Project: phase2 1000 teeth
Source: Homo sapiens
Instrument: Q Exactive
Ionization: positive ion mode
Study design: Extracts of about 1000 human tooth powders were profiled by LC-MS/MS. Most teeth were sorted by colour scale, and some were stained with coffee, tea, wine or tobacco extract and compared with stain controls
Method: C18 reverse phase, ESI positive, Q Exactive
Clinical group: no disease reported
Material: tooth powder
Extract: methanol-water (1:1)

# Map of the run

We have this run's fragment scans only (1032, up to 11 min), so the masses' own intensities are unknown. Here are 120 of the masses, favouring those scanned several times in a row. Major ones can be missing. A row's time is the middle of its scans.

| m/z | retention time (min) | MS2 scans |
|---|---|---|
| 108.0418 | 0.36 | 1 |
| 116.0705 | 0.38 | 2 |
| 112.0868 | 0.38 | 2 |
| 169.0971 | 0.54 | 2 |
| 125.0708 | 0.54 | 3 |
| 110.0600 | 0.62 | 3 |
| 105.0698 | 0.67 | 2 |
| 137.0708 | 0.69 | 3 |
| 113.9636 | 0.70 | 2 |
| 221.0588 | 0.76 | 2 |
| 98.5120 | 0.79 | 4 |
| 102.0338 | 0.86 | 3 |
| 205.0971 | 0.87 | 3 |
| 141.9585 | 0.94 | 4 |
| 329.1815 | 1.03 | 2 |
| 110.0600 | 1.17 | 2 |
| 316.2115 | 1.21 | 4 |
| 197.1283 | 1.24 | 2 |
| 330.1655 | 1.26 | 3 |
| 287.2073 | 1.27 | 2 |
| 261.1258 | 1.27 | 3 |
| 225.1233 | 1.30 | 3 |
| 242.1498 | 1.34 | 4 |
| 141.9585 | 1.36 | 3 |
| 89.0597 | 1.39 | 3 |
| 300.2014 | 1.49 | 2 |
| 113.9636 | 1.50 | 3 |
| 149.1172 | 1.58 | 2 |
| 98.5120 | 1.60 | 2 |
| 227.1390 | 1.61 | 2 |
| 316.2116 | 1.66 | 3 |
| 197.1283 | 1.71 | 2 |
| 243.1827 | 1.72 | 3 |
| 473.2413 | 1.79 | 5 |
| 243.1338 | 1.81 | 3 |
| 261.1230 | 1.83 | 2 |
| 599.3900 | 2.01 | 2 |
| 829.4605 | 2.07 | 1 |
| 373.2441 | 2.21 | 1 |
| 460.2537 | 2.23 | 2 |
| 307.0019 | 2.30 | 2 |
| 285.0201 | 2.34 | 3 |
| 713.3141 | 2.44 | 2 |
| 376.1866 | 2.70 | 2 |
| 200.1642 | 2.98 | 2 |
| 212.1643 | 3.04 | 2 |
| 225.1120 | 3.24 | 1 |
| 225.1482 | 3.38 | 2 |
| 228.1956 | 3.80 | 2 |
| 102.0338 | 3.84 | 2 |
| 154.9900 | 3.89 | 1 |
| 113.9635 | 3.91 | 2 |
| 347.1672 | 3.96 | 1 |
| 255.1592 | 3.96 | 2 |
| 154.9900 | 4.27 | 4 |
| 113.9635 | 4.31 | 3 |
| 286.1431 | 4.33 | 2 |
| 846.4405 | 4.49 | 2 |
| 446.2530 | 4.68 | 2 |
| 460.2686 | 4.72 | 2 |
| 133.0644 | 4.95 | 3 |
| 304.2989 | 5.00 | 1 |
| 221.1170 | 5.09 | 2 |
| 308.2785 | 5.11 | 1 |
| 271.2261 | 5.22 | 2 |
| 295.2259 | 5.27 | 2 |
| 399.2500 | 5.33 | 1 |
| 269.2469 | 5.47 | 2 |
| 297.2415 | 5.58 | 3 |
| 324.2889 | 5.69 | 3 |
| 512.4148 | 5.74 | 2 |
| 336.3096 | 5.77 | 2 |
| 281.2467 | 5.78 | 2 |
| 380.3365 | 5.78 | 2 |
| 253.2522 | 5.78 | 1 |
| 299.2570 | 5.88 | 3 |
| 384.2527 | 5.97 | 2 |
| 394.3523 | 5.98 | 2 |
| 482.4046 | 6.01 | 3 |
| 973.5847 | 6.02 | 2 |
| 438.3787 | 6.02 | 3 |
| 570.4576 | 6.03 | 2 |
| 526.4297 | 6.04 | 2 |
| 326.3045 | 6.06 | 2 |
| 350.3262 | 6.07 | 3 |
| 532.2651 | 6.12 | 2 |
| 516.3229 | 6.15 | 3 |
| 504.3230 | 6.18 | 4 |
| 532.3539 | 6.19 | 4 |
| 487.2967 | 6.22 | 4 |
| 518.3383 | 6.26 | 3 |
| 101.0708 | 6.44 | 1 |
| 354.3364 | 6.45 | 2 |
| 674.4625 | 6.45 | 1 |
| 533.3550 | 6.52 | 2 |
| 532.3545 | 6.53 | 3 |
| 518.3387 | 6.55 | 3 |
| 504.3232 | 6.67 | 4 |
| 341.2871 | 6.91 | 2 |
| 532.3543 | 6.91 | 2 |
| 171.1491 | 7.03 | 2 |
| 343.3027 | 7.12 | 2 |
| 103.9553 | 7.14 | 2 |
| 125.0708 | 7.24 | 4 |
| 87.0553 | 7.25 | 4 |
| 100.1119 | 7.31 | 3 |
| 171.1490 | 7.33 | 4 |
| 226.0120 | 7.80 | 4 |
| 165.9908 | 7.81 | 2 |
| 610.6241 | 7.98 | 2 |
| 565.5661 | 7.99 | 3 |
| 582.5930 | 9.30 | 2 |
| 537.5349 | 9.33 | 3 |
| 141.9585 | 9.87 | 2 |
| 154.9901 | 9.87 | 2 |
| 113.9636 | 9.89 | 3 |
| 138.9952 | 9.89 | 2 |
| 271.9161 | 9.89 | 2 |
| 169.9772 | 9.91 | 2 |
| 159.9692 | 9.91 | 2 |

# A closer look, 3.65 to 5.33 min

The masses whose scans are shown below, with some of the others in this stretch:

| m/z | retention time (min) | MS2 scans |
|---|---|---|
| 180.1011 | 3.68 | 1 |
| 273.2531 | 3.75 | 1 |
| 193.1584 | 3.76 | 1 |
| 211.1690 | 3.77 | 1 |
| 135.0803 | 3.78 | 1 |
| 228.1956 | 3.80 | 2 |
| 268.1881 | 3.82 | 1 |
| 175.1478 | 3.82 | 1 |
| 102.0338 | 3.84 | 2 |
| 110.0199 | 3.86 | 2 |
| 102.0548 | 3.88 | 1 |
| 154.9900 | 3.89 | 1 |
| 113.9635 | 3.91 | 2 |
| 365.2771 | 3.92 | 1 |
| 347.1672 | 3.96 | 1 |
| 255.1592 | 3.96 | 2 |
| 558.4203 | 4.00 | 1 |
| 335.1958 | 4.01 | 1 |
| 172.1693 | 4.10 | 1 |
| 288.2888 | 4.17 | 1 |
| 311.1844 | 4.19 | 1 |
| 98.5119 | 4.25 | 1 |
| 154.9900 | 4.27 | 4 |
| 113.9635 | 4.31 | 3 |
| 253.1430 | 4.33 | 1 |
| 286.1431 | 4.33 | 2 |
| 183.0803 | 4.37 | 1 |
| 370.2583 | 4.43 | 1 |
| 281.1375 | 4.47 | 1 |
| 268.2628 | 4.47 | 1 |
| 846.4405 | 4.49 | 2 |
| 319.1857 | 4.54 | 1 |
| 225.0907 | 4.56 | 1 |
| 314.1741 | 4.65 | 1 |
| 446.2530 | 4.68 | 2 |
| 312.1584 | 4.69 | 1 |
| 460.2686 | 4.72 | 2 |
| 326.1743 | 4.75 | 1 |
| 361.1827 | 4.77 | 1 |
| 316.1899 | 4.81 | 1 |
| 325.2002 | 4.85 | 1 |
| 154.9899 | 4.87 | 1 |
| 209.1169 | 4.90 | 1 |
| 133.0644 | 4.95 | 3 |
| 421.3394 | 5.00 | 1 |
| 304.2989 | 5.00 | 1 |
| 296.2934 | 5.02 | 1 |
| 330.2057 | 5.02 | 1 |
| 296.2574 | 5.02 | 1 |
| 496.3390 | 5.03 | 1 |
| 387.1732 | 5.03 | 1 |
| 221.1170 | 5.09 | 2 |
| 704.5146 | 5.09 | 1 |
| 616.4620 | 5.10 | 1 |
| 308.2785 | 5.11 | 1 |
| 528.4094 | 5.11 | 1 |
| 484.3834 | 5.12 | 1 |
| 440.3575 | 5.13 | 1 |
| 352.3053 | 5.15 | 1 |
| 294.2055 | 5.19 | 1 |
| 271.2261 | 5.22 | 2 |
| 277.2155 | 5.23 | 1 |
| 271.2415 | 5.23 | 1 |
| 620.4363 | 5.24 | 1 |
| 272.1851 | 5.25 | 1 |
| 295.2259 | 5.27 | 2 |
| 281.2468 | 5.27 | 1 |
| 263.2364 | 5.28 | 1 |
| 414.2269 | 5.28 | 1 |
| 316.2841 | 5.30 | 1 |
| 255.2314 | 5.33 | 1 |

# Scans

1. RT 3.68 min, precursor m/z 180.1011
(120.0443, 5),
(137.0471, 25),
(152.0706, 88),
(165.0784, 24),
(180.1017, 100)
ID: [M+H]+ of C10H13NO2; best candidate, uncertain: ethyl 4-(methylamino)benzoate, CCOC(=O)c1ccc(NC)cc1. Confidence 0.54.
Peak assignments: 180.1017 = C10H14NO2+ precursor | 165.0784 = C9H11NO2+• | 152.0706 = C8H10NO2+ | 137.0471 = C7H7NO2+• | 120.0443 = C7H6NO+
Chance of each structure for C10H13NO2 [M+H]+: ethyl 4-(methylamino)benzoate, CCOC(=O)c1ccc(NC)cc1 (54%) | something else (46%)

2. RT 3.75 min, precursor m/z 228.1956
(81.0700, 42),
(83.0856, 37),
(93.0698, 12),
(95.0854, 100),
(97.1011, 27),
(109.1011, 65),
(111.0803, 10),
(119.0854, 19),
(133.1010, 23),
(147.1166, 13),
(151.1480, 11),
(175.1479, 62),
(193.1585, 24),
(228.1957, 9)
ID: The ion is C13H26NO2+. Confidence 1.00.
Peak assignments: 228.1957 = C13H26NO2+ precursor | 193.1585 = C13H21O+ | 175.1479 = C13H19+ | 151.1480 = C11H19+ | 147.1166 = C11H15+ | 133.1010 = C10H13+ | 119.0854 = C9H11+ | 111.0803 = C7H11O+ | 109.1011 = C8H13+ | 97.1011 = C7H13+ | 95.0854 = C7H11+ | 93.0698 = C7H9+ | 83.0856 = C6H11+ | 81.0700 = C6H9+

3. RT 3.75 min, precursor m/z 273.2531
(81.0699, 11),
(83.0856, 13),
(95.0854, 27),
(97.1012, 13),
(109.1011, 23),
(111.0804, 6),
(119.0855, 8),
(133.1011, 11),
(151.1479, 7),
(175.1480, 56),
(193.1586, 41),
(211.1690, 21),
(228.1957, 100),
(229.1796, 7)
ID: Mass differences fit C2H7N to 228.1957. Low-mass fragments fit 151.1479 C11H19+, 97.1012 C7H13+, 83.0856 C6H11+. Formula candidates: C15H33N2O2+ 0.08.

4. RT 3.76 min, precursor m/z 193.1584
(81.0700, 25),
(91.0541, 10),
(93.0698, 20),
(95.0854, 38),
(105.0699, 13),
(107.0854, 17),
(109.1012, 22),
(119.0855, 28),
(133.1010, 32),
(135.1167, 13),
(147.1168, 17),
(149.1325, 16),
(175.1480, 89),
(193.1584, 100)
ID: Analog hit: 12-Hydroxy lauric acid | O=C(O)CCCCCCCCCCCO | [M+H-2H2O]+ | delta +12.0000 | +C. Ion formula C13H21O+. Treat the relationship as a lead only.
Peak assignments: 193.1584 = C13H21O+ precursor | 175.1480 = C13H19+ | 149.1325 = C11H17+ | 147.1168 = C11H15+ | 135.1167 = C10H15+ | 133.1010 = C10H13+ | 119.0855 = C9H11+ | 109.1012 = C8H13+ | 107.0854 = C8H11+ | 105.0699 = C8H9+ | 95.0854 = C7H11+ | 93.0698 = C7H9+ | 91.0541 = C7H7+ | 81.0700 = C6H9+

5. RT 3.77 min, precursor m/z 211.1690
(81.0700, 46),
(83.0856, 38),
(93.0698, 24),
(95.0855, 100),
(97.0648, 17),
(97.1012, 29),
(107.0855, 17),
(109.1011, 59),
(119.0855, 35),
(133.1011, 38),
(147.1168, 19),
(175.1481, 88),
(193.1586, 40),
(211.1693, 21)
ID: Level 3: related to the [M+H-H2O]+ ion of 3-hydroxylauric acid, CCCCCCCCCC(O)CC(=O)O, with +C (+12.0000 Da). Ion formula C13H23O2+. Treat the relationship as a lead only.
Peak assignments: 211.1693 = C13H23O2+ precursor | 193.1586 = C13H21O+ | 175.1481 = C13H19+ | 147.1168 = C11H15+ | 133.1011 = C10H13+ | 109.1011 = C8H13+ | 107.0855 = C8H11+ | 97.1012 = C7H13+ | 97.0648 = C6H9O+ | 95.0855 = C7H11+ | 93.0698 = C7H9+ | 83.0856 = C6H11+ | 81.0700 = C6H9+

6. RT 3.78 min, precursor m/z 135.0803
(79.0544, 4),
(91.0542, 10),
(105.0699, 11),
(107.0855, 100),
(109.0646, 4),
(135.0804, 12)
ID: The ion is C9H11O+. Confidence 1.00. Likely class: Benzene and substituted derivatives.
Peak assignments: 135.0804 = C9H11O+ precursor | 109.0646 = C7H9O+ | 107.0855 = C8H11+ | 105.0699 = C8H9+ | 91.0542 = C7H7+ | 79.0544 = C6H7+

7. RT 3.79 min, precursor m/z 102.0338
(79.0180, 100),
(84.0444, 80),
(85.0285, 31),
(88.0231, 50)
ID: Unassigned.

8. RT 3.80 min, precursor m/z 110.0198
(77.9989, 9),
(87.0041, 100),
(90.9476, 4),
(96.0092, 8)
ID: Likely inorganic or metal-containing ion. A better scan would help confirm this. Confidence 0.90.

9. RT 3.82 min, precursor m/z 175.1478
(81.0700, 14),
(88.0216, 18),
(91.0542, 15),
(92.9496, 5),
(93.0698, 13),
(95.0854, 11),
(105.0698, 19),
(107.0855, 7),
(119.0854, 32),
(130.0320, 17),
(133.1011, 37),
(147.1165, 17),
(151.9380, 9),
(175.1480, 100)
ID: The ion is C13H19+. May be an in-source fragment. Confidence 1.00.
Peak assignments: 175.1480 = C13H19+ precursor | 147.1165 = C11H15+ | 133.1011 = C10H13+ | 119.0854 = C9H11+ | 107.0855 = C8H11+ | 105.0698 = C8H9+ | 95.0854 = C7H11+ | 93.0698 = C7H9+ | 91.0542 = C7H7+ | 81.0700 = C6H9+

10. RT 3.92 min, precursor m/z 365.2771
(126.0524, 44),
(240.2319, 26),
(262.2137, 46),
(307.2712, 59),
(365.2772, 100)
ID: [M+Na]+ of C19H38N2O3: Lauramidopropyl betaine, CCCCCCCCCCCC(=O)NCCC[N+](C)(C)CC(=O)[O-], or an isomer much like it. Confidence 0.94. Likely class: Carboxylic acids and derivatives.
Peak assignments: 365.2772 = C19H38N2NaO3+ precursor | 307.2712 = C17H36N2NaO+ | 262.2137 = C15H29NNaO+ | 240.2319 = C15H30NO+ | 126.0524 = C4H9NNaO2+

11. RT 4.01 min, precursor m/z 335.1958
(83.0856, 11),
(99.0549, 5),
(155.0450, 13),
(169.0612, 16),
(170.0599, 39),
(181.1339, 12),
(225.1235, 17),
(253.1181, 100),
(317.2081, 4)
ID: Likely formula C18H26N2O4 ([M+H]+, ion C18H27N2O4+). Confidence 0.93.
Peak assignments: 253.1181 = C12H17N2O4+ | 225.1235 = C11H17N2O3+ | 181.1339 = C10H17N2O+ | 170.0599 = C11H8NO+ | 169.0612 = C7H9N2O3+ | 155.0450 = C6H7N2O3+ | 99.0549 = C4H7N2O+ | 83.0856 = C6H11+

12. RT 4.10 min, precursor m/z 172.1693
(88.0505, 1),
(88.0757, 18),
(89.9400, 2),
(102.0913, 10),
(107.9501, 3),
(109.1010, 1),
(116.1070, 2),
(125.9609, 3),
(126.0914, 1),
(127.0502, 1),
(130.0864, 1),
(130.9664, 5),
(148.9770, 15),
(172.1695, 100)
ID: Likely formula C10H21NO ([M+H]+, ion C10H22NO+). Confidence 0.98.
Peak assignments: 172.1695 = C10H22NO+ precursor | 116.1070 = C6H14NO+ | 109.1010 = C8H13+ | 102.0913 = C5H12NO+ | 88.0757 = C4H10NO+
Chance of each structure for C10H21NO [M+H]+: Decanamide, CCCCCCCCCC(N)=O (12%) | N,N-Dimethyloctanamide, CCCCCCCC(=O)N(C)C (7%) | something else (81%)

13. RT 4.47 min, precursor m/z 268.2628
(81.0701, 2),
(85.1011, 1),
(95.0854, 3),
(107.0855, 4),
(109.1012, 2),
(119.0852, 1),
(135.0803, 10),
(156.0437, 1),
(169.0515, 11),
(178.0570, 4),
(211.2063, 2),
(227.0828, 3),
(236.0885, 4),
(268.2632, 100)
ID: The ion is C17H34NO+. May be an in-source fragment.

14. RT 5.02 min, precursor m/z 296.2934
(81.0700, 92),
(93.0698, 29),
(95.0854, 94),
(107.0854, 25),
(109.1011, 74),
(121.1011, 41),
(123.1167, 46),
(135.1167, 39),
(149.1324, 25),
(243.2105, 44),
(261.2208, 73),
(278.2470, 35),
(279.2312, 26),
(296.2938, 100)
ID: Best ion formula, uncertain: C19H38NO+. A better scan would help confirm this. Confidence 0.77.
Peak assignments: 296.2938 = C19H38NO+ precursor | 149.1324 = C11H17+ | 135.1167 = C10H15+ | 123.1167 = C9H15+ | 121.1011 = C9H13+ | 109.1011 = C8H13+ | 107.0854 = C8H11+ | 95.0854 = C7H11+ | 93.0698 = C7H9+ | 81.0700 = C6H9+

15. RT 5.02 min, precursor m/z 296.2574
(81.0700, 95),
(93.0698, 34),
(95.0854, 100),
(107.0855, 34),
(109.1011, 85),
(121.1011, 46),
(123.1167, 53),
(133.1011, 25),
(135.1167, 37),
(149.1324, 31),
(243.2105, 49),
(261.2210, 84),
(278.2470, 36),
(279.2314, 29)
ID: The ion is C18H34NO2+. Confidence 1.00.
Peak assignments: 279.2314 = C18H31O2+ | 278.2470 = C18H32NO+ | 261.2210 = C18H29O+ | 243.2105 = C18H27+ | 149.1324 = C11H17+ | 135.1167 = C10H15+ | 133.1011 = C10H13+ | 123.1167 = C9H15+ | 121.1011 = C9H13+ | 109.1011 = C8H13+ | 107.0855 = C8H11+ | 95.0854 = C7H11+ | 93.0698 = C7H9+ | 81.0700 = C6H9+

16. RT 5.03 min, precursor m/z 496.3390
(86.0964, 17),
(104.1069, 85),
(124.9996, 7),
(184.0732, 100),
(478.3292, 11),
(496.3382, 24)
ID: Lipid: LPC 16:0 (C24H50NO7P, [M+H]+).
Peak assignments: 496.3382 = C24H51NO7P+ precursor | 478.3292 = C24H49NO6P+ | 184.0732 = C5H15NO4P+ | 124.9996 = C2H6O4P+ | 104.1069 = C5H14NO+ | 86.0964 = C5H12N+

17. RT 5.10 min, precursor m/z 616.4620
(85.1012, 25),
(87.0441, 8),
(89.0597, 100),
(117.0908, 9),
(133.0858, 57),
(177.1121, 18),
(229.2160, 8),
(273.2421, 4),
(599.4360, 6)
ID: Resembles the [M+NH4]+ spectrum of Polidocanol (CCCCCCCCCCCCOCCOCCOCCOCCOCCOCCOCCOCCOCCO, m/z 600.4681); the precursor differs by +O. So [M+NH4]+ of C30H62O11. Reads as an extra oxygen (hydroxylated or oxidized form). The scaffold is a hypothesis.
Peak assignments: 599.4360 = C30H63O11+ | 273.2421 = C16H33O3+ | 229.2160 = C14H29O2+ | 177.1121 = C8H17O4+ | 133.0858 = C6H13O3+ | 117.0908 = C6H13O2+ | 89.0597 = C4H9O2+ | 87.0441 = C4H7O2+ | 85.1012 = C6H13+

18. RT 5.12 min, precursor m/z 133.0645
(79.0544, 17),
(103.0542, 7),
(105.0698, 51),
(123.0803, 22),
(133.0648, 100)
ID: The ion is C9H9O+. Confidence 1.00. Likely class: Benzene and substituted derivatives.
Peak assignments: 133.0648 = C9H9O+ precursor | 105.0698 = C8H9+ | 103.0542 = C8H7+ | 79.0544 = C6H7+

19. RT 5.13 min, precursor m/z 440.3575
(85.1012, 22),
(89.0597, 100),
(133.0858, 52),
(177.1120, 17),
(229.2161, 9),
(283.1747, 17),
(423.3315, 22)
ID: Likely formula C22H46O7 ([M+NH4]+, ion C22H50NO7+). Confidence 1.00.
Peak assignments: 423.3315 = C22H47O7+ | 283.1747 = C12H27O7+ | 229.2161 = C14H29O2+ | 177.1120 = C8H17O4+ | 133.0858 = C6H13O3+ | 89.0597 = C4H9O2+ | 85.1012 = C6H13+
Chance of each structure for C22H46O7 [M+NH4]+: CCCCCCCCCCOCCOCCOCCOCCOCCOCCO (45%) | CC(C)CCCCCCCOCCOCCOCCOCCOCCOCCO (6%) | something else (49%)

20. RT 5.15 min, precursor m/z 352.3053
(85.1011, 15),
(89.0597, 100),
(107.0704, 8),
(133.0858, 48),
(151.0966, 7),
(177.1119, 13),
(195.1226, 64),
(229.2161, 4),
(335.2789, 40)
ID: Likely formula C18H38O5 ([M+NH4]+, ion C18H42NO5+). Confidence 0.99.
Peak assignments: 335.2789 = C18H39O5+ | 195.1226 = C8H19O5+ | 151.0966 = C6H15O4+ | 107.0704 = C4H11O3+ | 85.1011 = C6H13+
Chance of each structure for C18H38O5 [M+NH4]+: 2-[2-[2-(2-decoxyethoxy)ethoxy]ethoxy]ethanol, CCCCCCCCCCOCCOCCOCCOCCO (37%) | 2-[2-[2-[2-(8-methylnonoxy)ethoxy]ethoxy]ethoxy]ethanol, CC(C)CCCCCCCOCCOCCOCCOCCO (5%) | something else (58%)

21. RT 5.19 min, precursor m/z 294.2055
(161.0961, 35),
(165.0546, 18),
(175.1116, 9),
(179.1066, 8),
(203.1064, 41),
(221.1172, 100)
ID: The ion is C17H28NO3+. Confidence 1.00.
Peak assignments: 221.1172 = C13H17O3+ | 179.1066 = C11H15O2+ | 175.1116 = C12H15O+ | 165.0546 = C9H9O3+ | 161.0961 = C11H13O+

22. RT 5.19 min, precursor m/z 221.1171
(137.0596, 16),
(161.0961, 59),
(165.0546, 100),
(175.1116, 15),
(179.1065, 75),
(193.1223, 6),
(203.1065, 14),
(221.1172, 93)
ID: The ion is C13H17O3+. Confidence 1.00.
Peak assignments: 221.1172 = C13H17O3+ precursor | 203.1065 = C13H15O2+ | 193.1223 = C12H17O2+ | 179.1065 = C11H15O2+ | 175.1116 = C12H15O+ | 165.0546 = C9H9O3+ | 161.0961 = C11H13O+ | 137.0596 = C8H9O2+

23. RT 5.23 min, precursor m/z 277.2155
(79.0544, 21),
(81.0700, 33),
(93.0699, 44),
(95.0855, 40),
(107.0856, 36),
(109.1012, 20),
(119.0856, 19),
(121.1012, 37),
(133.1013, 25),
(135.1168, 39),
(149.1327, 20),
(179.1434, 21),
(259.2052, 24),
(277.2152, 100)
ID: The ion is C18H29O2+. Confidence 1.00.
Peak assignments: 277.2152 = C18H29O2+ precursor | 259.2052 = C18H27O+ | 179.1434 = C12H19O+ | 149.1327 = C11H17+ | 135.1168 = C10H15+ | 133.1013 = C10H13+ | 121.1012 = C9H13+ | 119.0856 = C9H11+ | 109.1012 = C8H13+ | 107.0856 = C8H11+ | 95.0855 = C7H11+ | 93.0699 = C7H9+ | 81.0700 = C6H9+ | 79.0544 = C6H7+

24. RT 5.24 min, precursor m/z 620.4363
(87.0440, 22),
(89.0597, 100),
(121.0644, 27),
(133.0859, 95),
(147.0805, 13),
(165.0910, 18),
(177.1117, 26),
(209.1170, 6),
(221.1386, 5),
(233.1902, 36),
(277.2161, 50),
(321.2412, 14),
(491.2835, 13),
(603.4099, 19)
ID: Level 3: related to the [M+NH4]+ ion of Nonoxynol-9, CCCCCCCCCc1ccc(OCCOCCOCCOCCOCCOCCOCCOCCOCCO)cc1, with -CH2 (-14.0157 Da). Formula C32H58O10, [M+NH4]+. Likely change: one CH2 fewer (demethylated form or lower homolog). The scaffold is a hypothesis.
Peak assignments: 603.4099 = C32H59O10+ | 491.2835 = C24H43O10+ | 321.2412 = C20H33O3+ | 277.2161 = C18H29O2+ | 233.1902 = C16H25O+ | 221.1386 = C10H21O5+ | 209.1170 = C12H17O3+ | 177.1117 = C8H17O4+ | 165.0910 = C10H13O2+ | 147.0805 = C10H11O+ | 133.0859 = C6H13O3+ | 121.0644 = C8H9O+ | 89.0597 = C4H9O2+ | 87.0440 = C4H7O2+

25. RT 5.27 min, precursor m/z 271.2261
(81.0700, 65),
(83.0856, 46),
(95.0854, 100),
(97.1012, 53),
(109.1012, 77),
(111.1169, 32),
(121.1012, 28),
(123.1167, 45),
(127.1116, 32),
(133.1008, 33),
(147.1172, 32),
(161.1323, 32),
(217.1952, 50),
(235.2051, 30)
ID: Likely formula C16H30O3 ([M+H]+, ion C16H31O3+). Confidence 0.89.
Peak assignments: 235.2051 = C16H27O+ | 217.1952 = C16H25+ | 147.1172 = C11H15+ | 133.1008 = C10H13+ | 127.1116 = C8H15O+ | 123.1167 = C9H15+ | 121.1012 = C9H13+ | 111.1169 = C8H15+ | 109.1012 = C8H13+ | 97.1012 = C7H13+ | 95.0854 = C7H11+ | 83.0856 = C6H11+ | 81.0700 = C6H9+

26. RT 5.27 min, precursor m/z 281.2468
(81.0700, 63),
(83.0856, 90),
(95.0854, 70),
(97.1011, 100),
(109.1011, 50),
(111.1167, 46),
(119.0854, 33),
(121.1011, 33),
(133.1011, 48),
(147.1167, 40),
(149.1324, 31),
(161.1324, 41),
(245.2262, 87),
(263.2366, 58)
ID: The ion is C18H33O2+. Confidence 1.00.
Peak assignments: 263.2366 = C18H31O+ | 245.2262 = C18H29+ | 149.1324 = C11H17+ | 147.1167 = C11H15+ | 133.1011 = C10H13+ | 121.1011 = C9H13+ | 119.0854 = C9H11+ | 111.1167 = C8H15+ | 109.1011 = C8H13+ | 97.1011 = C7H13+ | 95.0854 = C7H11+ | 83.0856 = C6H11+ | 81.0700 = C6H9+

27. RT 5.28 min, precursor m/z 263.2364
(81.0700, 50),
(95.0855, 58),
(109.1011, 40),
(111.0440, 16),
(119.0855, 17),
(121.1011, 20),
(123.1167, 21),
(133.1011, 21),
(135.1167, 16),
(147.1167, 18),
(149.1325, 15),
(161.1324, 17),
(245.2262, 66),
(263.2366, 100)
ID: The ion is C18H31O+. Confidence 1.00. Likely class: Fatty Acyls.
Peak assignments: 263.2366 = C18H31O+ precursor | 245.2262 = C18H29+ | 161.1324 = C12H17+ | 149.1325 = C11H17+ | 147.1167 = C11H15+ | 135.1167 = C10H15+ | 133.1011 = C10H13+ | 123.1167 = C9H15+ | 121.1011 = C9H13+ | 119.0855 = C9H11+ | 109.1011 = C8H13+ | 95.0855 = C7H11+ | 81.0700 = C6H9+

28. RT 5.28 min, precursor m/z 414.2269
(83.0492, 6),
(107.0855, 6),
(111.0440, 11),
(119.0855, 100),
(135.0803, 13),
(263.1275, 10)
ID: The ion is C24H32NO5+. Confidence 0.96.
Peak assignments: 263.1275 = C15H19O4+ | 135.0803 = C9H11O+ | 119.0855 = C9H11+ | 111.0440 = C6H7O2+ | 107.0855 = C8H11+ | 83.0492 = C5H7O+

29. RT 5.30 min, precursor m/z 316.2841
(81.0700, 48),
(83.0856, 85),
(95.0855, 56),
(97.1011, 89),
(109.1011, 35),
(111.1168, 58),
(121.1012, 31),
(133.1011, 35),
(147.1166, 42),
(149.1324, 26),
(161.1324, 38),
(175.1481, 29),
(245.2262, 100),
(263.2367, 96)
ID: The ion is C18H38NO3+. Confidence 1.00.
Peak assignments: 263.2367 = C18H31O+ | 245.2262 = C18H29+ | 161.1324 = C12H17+ | 149.1324 = C11H17+ | 147.1166 = C11H15+ | 133.1011 = C10H13+ | 121.1012 = C9H13+ | 111.1168 = C8H15+ | 109.1011 = C8H13+ | 97.1011 = C7H13+ | 95.0855 = C7H11+ | 83.0856 = C6H11+ | 81.0700 = C6H9+
Chance of each structure for C18H34O3 [M+NH4]+: FA 18:1+1O, CCCCCCCCC1OC1CCCCCCCC(=O)O (50%) | something else (50%)

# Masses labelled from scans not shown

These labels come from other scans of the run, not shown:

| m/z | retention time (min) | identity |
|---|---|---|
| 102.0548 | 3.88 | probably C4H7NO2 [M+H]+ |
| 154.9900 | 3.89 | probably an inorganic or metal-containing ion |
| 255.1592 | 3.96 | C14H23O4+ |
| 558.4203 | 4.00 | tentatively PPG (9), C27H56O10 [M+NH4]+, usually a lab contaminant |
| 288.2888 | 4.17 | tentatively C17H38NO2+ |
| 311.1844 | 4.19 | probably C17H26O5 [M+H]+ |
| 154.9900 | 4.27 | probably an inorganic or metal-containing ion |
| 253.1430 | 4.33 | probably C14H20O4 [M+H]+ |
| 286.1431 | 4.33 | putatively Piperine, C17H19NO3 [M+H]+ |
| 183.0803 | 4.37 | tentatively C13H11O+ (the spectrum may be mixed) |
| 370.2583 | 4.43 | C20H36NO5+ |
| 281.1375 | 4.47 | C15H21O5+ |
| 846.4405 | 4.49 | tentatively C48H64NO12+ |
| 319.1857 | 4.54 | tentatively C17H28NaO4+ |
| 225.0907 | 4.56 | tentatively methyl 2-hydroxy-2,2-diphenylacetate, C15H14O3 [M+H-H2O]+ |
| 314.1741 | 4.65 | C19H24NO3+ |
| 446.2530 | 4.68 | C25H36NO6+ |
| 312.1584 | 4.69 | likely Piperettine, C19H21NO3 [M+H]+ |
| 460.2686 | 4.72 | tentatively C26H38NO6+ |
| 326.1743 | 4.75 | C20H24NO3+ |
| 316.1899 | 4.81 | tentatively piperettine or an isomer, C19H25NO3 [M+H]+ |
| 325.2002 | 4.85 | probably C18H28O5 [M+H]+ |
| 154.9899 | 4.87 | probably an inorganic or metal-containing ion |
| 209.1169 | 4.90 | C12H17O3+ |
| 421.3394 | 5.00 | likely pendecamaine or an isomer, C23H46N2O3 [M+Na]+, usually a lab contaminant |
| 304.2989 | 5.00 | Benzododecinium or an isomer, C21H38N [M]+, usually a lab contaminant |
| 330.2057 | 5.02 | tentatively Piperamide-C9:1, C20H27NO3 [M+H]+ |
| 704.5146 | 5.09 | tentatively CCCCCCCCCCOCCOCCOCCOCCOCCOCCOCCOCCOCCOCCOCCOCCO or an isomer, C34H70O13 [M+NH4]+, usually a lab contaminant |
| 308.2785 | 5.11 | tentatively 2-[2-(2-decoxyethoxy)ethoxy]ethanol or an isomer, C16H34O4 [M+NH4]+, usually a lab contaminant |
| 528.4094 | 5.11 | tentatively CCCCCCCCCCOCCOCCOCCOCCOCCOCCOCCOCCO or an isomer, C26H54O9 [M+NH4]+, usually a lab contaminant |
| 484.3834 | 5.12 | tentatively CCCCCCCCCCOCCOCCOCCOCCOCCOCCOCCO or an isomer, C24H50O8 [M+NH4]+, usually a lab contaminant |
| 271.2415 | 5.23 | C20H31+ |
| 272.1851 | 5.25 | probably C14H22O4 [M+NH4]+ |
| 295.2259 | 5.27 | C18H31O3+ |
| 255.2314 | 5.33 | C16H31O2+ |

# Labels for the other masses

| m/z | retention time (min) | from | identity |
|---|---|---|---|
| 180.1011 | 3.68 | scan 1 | tentatively ethyl 4-(methylamino)benzoate, C10H13NO2 [M+H]+ |
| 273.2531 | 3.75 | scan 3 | unlabelled |
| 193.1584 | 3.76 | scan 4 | C13H21O+ |
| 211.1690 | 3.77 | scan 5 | C13H23O2+ |
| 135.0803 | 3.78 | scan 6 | C9H11O+ |
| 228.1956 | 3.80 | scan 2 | C13H26NO2+ |
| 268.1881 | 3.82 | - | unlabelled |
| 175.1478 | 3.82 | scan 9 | C13H19+ |
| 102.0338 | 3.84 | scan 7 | unlabelled |
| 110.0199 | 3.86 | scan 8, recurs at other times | probably an inorganic or metal-containing ion (perhaps background, or a peak's tail) |
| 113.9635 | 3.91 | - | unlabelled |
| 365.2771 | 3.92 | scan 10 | Lauramidopropyl betaine or an isomer, C19H38N2O3 [M+Na]+, usually a lab contaminant |
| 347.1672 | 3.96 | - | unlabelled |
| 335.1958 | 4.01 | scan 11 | probably C18H26N2O4 [M+H]+ |
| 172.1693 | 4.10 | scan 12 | probably C10H21NO [M+H]+ |
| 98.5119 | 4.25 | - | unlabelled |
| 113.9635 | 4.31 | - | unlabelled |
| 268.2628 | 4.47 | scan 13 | probably C17H34NO+ |
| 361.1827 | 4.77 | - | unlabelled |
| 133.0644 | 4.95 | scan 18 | C9H9O+ |
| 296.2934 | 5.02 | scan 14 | tentatively C19H38NO+ |
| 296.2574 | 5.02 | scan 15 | C18H34NO2+ |
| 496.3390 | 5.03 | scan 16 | LPC 16:0, C24H50NO7P [M+H]+ |
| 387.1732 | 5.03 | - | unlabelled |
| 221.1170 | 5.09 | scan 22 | C13H17O3+ |
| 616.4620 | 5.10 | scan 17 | probably C30H62O11 [M+NH4]+, in a PEG-type series, so probably a contaminant |
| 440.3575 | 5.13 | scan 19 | probably C22H46O7 [M+NH4]+, in a PEG-type series, so probably a contaminant |
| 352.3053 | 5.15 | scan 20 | probably C18H38O5 [M+NH4]+, in a PEG-type series, so probably a contaminant |
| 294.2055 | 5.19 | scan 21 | C17H28NO3+ |
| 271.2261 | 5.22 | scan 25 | probably C16H30O3 [M+H]+ |
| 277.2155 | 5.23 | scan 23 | C18H29O2+ |
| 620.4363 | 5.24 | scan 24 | probably C32H58O10 [M+NH4]+ |
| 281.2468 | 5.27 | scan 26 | C18H33O2+ |
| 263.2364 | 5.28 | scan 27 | C18H31O+ |
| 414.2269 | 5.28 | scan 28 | C24H32NO5+ |
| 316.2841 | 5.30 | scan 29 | C18H38NO3+ |